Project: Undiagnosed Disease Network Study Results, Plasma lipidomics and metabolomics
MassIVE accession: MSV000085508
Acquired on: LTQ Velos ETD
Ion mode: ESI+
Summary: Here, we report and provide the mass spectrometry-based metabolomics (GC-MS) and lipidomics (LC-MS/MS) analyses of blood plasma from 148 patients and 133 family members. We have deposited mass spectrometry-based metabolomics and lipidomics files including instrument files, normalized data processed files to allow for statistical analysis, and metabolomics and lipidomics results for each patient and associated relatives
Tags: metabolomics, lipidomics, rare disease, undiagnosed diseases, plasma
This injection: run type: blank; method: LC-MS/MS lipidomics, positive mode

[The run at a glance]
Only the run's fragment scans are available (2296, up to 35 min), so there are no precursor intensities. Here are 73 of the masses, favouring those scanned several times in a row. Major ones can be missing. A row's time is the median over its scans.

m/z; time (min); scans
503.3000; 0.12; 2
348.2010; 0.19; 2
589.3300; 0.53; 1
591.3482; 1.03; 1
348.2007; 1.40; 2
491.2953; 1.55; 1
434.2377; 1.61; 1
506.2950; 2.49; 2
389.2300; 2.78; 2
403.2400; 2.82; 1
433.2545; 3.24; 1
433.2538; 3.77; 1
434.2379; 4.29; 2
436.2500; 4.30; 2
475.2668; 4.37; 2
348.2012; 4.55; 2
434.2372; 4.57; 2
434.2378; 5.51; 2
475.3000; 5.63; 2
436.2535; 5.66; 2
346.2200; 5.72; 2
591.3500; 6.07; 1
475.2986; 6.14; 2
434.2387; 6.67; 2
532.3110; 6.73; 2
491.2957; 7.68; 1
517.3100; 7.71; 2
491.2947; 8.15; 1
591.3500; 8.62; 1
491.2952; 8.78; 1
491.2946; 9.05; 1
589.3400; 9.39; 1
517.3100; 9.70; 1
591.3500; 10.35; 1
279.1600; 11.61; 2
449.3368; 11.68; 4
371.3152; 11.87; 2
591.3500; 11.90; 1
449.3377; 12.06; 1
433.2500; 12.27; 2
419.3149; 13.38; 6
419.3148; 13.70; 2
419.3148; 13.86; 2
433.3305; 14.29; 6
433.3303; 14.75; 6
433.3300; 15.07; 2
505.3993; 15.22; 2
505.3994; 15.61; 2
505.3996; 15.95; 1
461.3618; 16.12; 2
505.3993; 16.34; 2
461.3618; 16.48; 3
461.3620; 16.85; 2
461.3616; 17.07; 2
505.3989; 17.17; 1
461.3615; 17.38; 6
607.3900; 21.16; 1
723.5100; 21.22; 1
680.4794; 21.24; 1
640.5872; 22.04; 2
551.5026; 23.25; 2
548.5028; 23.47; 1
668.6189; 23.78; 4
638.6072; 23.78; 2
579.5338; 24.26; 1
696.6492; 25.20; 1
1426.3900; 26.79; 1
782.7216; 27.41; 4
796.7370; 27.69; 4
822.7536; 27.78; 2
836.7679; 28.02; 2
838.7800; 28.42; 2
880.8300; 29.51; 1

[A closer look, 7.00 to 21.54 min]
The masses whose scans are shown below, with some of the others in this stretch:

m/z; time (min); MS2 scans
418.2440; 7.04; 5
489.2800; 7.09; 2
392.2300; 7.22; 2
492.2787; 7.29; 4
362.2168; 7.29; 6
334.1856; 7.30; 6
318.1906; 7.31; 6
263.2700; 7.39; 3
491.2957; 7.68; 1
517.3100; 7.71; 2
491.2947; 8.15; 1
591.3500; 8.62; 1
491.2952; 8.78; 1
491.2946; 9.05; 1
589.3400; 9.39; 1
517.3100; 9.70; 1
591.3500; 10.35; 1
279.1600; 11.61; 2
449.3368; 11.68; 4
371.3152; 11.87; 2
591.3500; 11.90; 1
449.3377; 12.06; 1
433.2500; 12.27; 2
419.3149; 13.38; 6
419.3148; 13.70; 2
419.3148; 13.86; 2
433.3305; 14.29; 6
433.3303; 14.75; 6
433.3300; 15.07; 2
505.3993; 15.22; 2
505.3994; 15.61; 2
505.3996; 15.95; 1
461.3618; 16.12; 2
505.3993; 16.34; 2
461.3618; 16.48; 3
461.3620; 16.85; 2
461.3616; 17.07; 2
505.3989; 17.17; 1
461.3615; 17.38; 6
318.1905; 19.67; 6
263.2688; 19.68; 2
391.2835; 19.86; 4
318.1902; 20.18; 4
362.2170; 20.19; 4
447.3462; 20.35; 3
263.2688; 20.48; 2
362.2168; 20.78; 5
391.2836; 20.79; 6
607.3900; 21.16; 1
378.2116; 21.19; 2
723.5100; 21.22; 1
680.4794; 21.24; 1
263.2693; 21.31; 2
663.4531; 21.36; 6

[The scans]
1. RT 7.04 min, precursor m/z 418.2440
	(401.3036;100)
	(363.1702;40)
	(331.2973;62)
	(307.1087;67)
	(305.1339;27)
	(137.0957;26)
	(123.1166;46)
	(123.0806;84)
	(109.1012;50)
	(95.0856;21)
Small ions: 137.0957 C9H13O+, 123.1166 C9H15+, 123.0806 C8H11O+, 109.1012 C8H13+, 95.0856 C7H11+. No confident formula. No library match.

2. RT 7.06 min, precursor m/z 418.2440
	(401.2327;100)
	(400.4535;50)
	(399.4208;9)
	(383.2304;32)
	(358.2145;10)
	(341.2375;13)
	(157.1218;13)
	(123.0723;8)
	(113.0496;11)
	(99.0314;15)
Small ions: 157.1218 C9H17O2+. No confident formula. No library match.

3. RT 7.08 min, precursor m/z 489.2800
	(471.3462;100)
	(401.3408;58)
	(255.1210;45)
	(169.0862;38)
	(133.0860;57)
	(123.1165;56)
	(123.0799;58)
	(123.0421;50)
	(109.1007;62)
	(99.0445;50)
Small ions: 169.0862 C9H13O3+, 133.0860 C6H13O3+, 123.1165 C9H15+, 123.0799 C8H11O+, 109.1007 C8H13+. Possible markers: 133.0860 (polyethylene glycol unit). No confident formula. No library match.

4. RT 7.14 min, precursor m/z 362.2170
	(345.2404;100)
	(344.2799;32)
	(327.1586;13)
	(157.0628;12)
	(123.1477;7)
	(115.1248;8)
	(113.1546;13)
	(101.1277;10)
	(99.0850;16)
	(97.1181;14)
Composition C17H32NO7+; not identified further. This scan alone may not settle the call. Much of the strong signal is not assigned to this ion.

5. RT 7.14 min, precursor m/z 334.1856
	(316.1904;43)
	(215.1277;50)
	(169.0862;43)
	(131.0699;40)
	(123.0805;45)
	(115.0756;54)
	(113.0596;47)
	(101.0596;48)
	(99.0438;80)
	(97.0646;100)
Ion C15H28NO7+, likely [M+NH4]+ of C15H24O7; structure open. This scan alone may not settle the call.
Assigned peaks: m/z 215.1277 C11H19O4+; m/z 169.0862 C9H13O3+; m/z 131.0699 C6H11O3+; m/z 123.0805 C8H11O+; m/z 115.0756 C6H11O2+; m/z 113.0596 C6H9O2+; m/z 101.0596 C5H9O2+; m/z 99.0438 C5H7O2+; m/z 97.0646 C6H9O+

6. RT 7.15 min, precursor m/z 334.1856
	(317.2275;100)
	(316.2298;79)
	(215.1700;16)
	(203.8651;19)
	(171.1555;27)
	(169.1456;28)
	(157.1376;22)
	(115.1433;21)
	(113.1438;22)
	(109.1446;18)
Ion formula probably C15H28NO7+. This scan alone may not settle the call.

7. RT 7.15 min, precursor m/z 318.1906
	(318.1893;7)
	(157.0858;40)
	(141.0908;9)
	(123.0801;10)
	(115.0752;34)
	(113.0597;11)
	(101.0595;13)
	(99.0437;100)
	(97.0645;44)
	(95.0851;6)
Ion C15H28NO6+, likely [M+NH4]+ of C15H24O6; structure open.
Possible structures for C15H24O6 [M+NH4]+ (probability): CC=COC1C(C2COC(C)(C)O2)OC2OC(C)(C)OC21 (11%); not listed (89%)
Assigned peaks: m/z 318.1893 C15H28NO6+ precursor; m/z 157.0858 C8H13O3+; m/z 141.0908 C8H13O2+; m/z 123.0801 C8H11O+; m/z 115.0752 C6H11O2+; m/z 113.0597 C6H9O2+; m/z 101.0595 C5H9O2+; m/z 99.0437 C5H7O2+; m/z 97.0645 C6H9O+; m/z 95.0851 C7H11+

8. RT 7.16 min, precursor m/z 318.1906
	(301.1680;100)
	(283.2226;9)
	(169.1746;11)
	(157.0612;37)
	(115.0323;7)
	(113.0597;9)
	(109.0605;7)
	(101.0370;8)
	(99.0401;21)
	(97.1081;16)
Ion formula probably C15H28NO6+. This scan alone may not settle the call.

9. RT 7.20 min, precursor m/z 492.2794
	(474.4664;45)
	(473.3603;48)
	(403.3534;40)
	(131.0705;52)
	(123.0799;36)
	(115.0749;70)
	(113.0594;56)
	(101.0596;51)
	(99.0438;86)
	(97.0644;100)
Ion formula probably C23H42NO10+.
Assigned peaks: m/z 131.0705 C6H11O3+; m/z 123.0799 C8H11O+; m/z 115.0749 C6H11O2+; m/z 113.0594 C6H9O2+; m/z 101.0596 C5H9O2+; m/z 99.0438 C5H7O2+; m/z 97.0644 C6H9O+

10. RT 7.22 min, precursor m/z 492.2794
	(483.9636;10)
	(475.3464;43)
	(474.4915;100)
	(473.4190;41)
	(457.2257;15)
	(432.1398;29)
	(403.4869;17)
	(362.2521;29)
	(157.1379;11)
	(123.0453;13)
Composition C23H42NO10+; not identified further. This scan alone may not settle the call.

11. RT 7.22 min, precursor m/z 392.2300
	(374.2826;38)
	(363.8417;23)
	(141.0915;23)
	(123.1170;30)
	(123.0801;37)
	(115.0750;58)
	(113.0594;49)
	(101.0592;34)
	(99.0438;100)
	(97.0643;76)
Small ions: 123.1170 C9H15+, 123.0801 C8H11O+, 115.0750 C6H11O2+, 113.0594 C6H9O2+, 101.0592 C5H9O2+, 99.0438 C5H7O2+, 97.0643 C6H9O+. No confident formula. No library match.

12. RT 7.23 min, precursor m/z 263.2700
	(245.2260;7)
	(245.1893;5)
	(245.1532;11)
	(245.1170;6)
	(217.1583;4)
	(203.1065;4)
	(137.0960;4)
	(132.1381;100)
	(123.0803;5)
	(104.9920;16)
Ion formula probably C14H35N2O2+.
Assigned peaks: m/z 132.1381 C7H18NO+

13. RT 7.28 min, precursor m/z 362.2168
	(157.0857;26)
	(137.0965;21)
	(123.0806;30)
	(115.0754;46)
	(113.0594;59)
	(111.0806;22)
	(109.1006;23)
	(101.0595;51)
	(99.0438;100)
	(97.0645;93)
Ion C17H32NO7+, likely [M+NH4]+ of C17H28O7; structure open.
Assigned peaks: m/z 157.0857 C8H13O3+; m/z 137.0965 C9H13O+; m/z 123.0806 C8H11O+; m/z 115.0754 C6H11O2+; m/z 113.0594 C6H9O2+; m/z 111.0806 C7H11O+; m/z 109.1006 C8H13+; m/z 101.0595 C5H9O2+; m/z 99.0438 C5H7O2+; m/z 97.0645 C6H9O+

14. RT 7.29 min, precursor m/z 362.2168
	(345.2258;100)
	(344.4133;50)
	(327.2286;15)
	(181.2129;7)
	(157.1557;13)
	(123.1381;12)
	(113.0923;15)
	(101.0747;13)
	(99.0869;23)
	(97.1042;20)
Composition C17H32NO7+; not identified further. This scan alone may not settle the call.

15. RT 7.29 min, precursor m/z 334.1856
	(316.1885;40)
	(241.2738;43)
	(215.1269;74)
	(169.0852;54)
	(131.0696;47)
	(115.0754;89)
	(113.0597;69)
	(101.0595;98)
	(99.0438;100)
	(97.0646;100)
Ion C15H28NO7+, likely [M+NH4]+ of C15H24O7; structure open. This scan alone may not settle the call.
Assigned peaks: m/z 215.1269 C11H19O4+; m/z 169.0852 C9H13O3+; m/z 131.0696 C6H11O3+; m/z 115.0754 C6H11O2+; m/z 113.0597 C6H9O2+; m/z 101.0595 C5H9O2+; m/z 99.0438 C5H7O2+; m/z 97.0646 C6H9O+

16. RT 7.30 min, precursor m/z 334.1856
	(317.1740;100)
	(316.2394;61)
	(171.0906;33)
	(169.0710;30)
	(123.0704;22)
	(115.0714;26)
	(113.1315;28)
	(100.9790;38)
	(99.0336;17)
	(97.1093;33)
Composition C15H28NO7+; not identified further. This scan alone may not settle the call.

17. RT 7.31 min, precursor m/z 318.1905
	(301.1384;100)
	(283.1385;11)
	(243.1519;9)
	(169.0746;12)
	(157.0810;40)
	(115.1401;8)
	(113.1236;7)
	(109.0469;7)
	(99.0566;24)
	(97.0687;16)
Composition C15H28NO6+; not identified further. This scan alone may not settle the call. Much of the strong signal is not assigned to this ion.

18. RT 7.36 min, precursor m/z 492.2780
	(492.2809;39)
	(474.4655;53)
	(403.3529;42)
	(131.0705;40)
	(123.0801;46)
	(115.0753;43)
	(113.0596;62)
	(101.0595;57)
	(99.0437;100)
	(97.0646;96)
Ion formula probably C23H42NO10+.
Assigned peaks: m/z 492.2809 C23H42NO10+ precursor; m/z 131.0705 C6H11O3+; m/z 123.0801 C8H11O+; m/z 115.0753 C6H11O2+; m/z 113.0596 C6H9O2+; m/z 101.0595 C5H9O2+; m/z 99.0437 C5H7O2+; m/z 97.0646 C6H9O+

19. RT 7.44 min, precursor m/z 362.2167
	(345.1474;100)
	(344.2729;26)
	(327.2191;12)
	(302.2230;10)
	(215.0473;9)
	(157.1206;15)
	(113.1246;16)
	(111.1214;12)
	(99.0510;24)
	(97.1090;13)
Composition C17H32NO7+; not identified further. This scan alone may not settle the call.

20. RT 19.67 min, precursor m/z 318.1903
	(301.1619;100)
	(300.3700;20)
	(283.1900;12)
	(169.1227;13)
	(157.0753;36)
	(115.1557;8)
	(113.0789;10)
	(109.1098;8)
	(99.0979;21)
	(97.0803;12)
Composition C15H28NO6+; not identified further. This scan alone may not settle the call.

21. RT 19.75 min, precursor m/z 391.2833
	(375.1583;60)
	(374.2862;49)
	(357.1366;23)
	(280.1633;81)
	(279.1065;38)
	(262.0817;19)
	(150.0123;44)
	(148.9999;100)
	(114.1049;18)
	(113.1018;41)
Ion formula probably C24H39O4+. This scan alone may not settle the call. Much of the strong signal is not assigned to this ion.

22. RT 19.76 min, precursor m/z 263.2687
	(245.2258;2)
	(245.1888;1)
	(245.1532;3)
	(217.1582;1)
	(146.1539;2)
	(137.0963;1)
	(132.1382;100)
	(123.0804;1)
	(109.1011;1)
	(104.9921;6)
Ion formula probably C14H35N2O2+.
Assigned peaks: m/z 132.1382 C7H18NO+

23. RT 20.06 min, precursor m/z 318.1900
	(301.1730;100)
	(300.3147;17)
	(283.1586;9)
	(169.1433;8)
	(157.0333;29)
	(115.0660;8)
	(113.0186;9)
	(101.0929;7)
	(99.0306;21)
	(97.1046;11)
Composition C15H28NO6+; not identified further. This scan alone may not settle the call. Much of the strong signal is not assigned to this ion.

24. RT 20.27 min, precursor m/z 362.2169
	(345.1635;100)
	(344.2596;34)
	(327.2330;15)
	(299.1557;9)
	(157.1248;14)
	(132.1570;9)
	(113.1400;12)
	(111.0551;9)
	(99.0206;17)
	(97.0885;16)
Composition C17H32NO7+; not identified further. This scan alone may not settle the call.

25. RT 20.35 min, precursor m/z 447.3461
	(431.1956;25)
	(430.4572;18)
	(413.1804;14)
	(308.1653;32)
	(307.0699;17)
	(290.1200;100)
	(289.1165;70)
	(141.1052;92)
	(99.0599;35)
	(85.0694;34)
Ion formula probably C28H47O4+. This scan alone may not settle the call. Much of the strong signal is not assigned to this ion.

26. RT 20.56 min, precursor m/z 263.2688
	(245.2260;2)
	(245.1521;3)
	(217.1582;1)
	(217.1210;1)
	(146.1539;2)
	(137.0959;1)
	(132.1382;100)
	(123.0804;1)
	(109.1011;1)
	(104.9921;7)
Ion formula probably C14H35N2O2+.
Assigned peaks: m/z 132.1382 C7H18NO+

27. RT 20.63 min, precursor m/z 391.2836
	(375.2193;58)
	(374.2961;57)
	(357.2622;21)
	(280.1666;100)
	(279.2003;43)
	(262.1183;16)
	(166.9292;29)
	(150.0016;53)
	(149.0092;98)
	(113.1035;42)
Ion formula probably C24H39O4+. Much of the strong signal is not assigned to this ion.

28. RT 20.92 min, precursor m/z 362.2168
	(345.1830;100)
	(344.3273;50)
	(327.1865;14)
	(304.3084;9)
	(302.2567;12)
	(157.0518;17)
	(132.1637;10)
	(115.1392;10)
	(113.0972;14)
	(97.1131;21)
Composition C17H32NO7+; not identified further. This scan alone may not settle the call.

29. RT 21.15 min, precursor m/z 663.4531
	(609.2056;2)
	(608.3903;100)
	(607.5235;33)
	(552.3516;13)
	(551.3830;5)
Composition C42H64O4P+; not identified further. This scan alone may not settle the call. Much of the strong signal is not assigned to this ion.

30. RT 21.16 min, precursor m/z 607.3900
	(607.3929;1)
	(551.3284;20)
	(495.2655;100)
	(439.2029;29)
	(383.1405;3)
Ion C38H56O4P+, likely [M+H]+ of C38H55O4P; structure open.
Possible structures for C38H55O4P [M+H]+ (probability): CC(C)(C)c1ccc(OP(=O)(Oc2ccc(C(C)(C)C)cc2C(C)(C)C)Oc2ccc(C(C)(C)C)cc2C(C)(C)C)cc1 (in silico) (16%); (2-tert-butylphenyl) bis(2,4-ditert-butylphenyl) phosphate, CC(C)(C)c1ccc(OP(=O)(Oc2ccccc2C(C)(C)C)Oc2ccc(C(C)(C)C)cc2C(C)(C)C)c(C(C)(C)C)c1 (4%); not listed (80%)
Assigned peaks: m/z 607.3929 C38H56O4P+ precursor; m/z 551.3284 C34H48O4P+; m/z 495.2655 C30H40O4P+; m/z 439.2029 C26H32O4P+

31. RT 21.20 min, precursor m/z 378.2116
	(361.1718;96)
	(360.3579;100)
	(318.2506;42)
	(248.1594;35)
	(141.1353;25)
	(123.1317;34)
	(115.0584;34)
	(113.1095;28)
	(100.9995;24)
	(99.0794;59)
Ion formula probably C17H32NO8+. This scan alone may not settle the call.

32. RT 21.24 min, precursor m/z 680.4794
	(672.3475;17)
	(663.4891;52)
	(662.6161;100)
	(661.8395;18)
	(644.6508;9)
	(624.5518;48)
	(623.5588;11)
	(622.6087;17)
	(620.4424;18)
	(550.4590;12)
Ion formula probably C42H67NO4P+. This ion alone may not settle the call.

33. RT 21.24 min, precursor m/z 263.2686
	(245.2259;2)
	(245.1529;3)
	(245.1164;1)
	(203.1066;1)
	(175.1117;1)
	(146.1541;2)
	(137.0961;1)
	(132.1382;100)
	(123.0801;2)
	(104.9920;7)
Ion formula probably C14H35N2O2+.
Assigned peaks: m/z 132.1382 C7H18NO+

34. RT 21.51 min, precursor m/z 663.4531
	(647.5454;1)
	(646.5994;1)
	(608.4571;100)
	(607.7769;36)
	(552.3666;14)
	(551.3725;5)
Composition C42H64O4P+; not identified further. This scan alone may not settle the call. Much of the strong signal is not assigned to this ion.

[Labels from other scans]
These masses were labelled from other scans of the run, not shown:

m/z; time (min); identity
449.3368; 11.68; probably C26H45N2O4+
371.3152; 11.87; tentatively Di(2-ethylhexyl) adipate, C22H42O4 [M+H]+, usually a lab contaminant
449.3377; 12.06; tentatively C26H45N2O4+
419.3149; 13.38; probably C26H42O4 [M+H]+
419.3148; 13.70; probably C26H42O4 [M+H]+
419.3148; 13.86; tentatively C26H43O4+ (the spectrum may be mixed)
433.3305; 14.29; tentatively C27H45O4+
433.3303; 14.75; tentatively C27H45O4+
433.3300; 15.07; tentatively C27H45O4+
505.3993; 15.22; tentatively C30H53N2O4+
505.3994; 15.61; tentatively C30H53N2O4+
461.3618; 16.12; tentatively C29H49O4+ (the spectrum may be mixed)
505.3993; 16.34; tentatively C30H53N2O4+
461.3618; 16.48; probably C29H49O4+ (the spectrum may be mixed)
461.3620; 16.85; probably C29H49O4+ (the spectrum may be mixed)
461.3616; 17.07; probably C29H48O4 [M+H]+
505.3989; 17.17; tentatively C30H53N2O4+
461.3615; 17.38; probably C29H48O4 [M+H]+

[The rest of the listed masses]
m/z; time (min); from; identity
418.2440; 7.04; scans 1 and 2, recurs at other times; unknown (perhaps background, or a peak's tail)
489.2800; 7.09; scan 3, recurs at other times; unknown (perhaps background, or a peak's tail)
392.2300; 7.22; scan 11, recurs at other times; unknown (perhaps background, or a peak's tail)
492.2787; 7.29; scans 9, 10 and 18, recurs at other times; tentatively C23H42NO10+ (perhaps background, or a peak's tail)
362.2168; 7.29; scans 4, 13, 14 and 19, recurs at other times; probably C17H28O7 [M+NH4]+ (perhaps background, or a peak's tail)
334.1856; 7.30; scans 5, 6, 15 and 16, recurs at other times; probably C15H24O7 [M+NH4]+ (perhaps background, or a peak's tail)
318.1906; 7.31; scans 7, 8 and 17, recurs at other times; probably C15H24O6 [M+NH4]+ (perhaps background, or a peak's tail)
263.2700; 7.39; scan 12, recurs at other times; tentatively C14H35N2O2+ (perhaps background, or a peak's tail)
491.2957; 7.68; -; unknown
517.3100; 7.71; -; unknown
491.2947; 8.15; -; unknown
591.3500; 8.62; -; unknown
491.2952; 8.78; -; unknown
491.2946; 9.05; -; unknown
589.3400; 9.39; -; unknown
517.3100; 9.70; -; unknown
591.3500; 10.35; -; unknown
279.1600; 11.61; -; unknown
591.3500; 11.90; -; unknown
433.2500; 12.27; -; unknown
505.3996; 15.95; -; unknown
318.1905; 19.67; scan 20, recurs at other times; probably C15H28NO6+ (perhaps background, or a peak's tail)
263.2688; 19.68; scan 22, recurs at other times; tentatively C14H35N2O2+ (perhaps background, or a peak's tail)
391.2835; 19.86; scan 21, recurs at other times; tentatively C24H39O4+ (the spectrum may be mixed) (perhaps background, or a peak's tail)
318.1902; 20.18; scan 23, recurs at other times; probably C15H28NO6+ (the spectrum may be mixed) (perhaps background, or a peak's tail)
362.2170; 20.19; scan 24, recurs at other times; probably C17H32NO7+ (perhaps background, or a peak's tail)
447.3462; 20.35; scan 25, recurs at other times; tentatively C28H47O4+ (the spectrum may be mixed) (perhaps background, or a peak's tail)
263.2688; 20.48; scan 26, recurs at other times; tentatively C14H35N2O2+ (perhaps background, or a peak's tail)
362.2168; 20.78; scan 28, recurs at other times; probably C17H32NO7+ (perhaps background, or a peak's tail)
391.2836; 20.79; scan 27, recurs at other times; tentatively C24H39O4+ (the spectrum may be mixed) (perhaps background, or a peak's tail)
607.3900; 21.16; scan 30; probably C38H55O4P [M+H]+
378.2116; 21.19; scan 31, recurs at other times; tentatively C17H32NO8+ (perhaps background, or a peak's tail)
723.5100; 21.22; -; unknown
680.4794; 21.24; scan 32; tentatively C42H67NO4P+
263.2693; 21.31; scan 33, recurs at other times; tentatively C14H35N2O2+ (perhaps background, or a peak's tail)
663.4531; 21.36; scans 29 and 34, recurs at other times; probably C42H64O4P+ (the spectrum may be mixed) (perhaps background, or a peak's tail)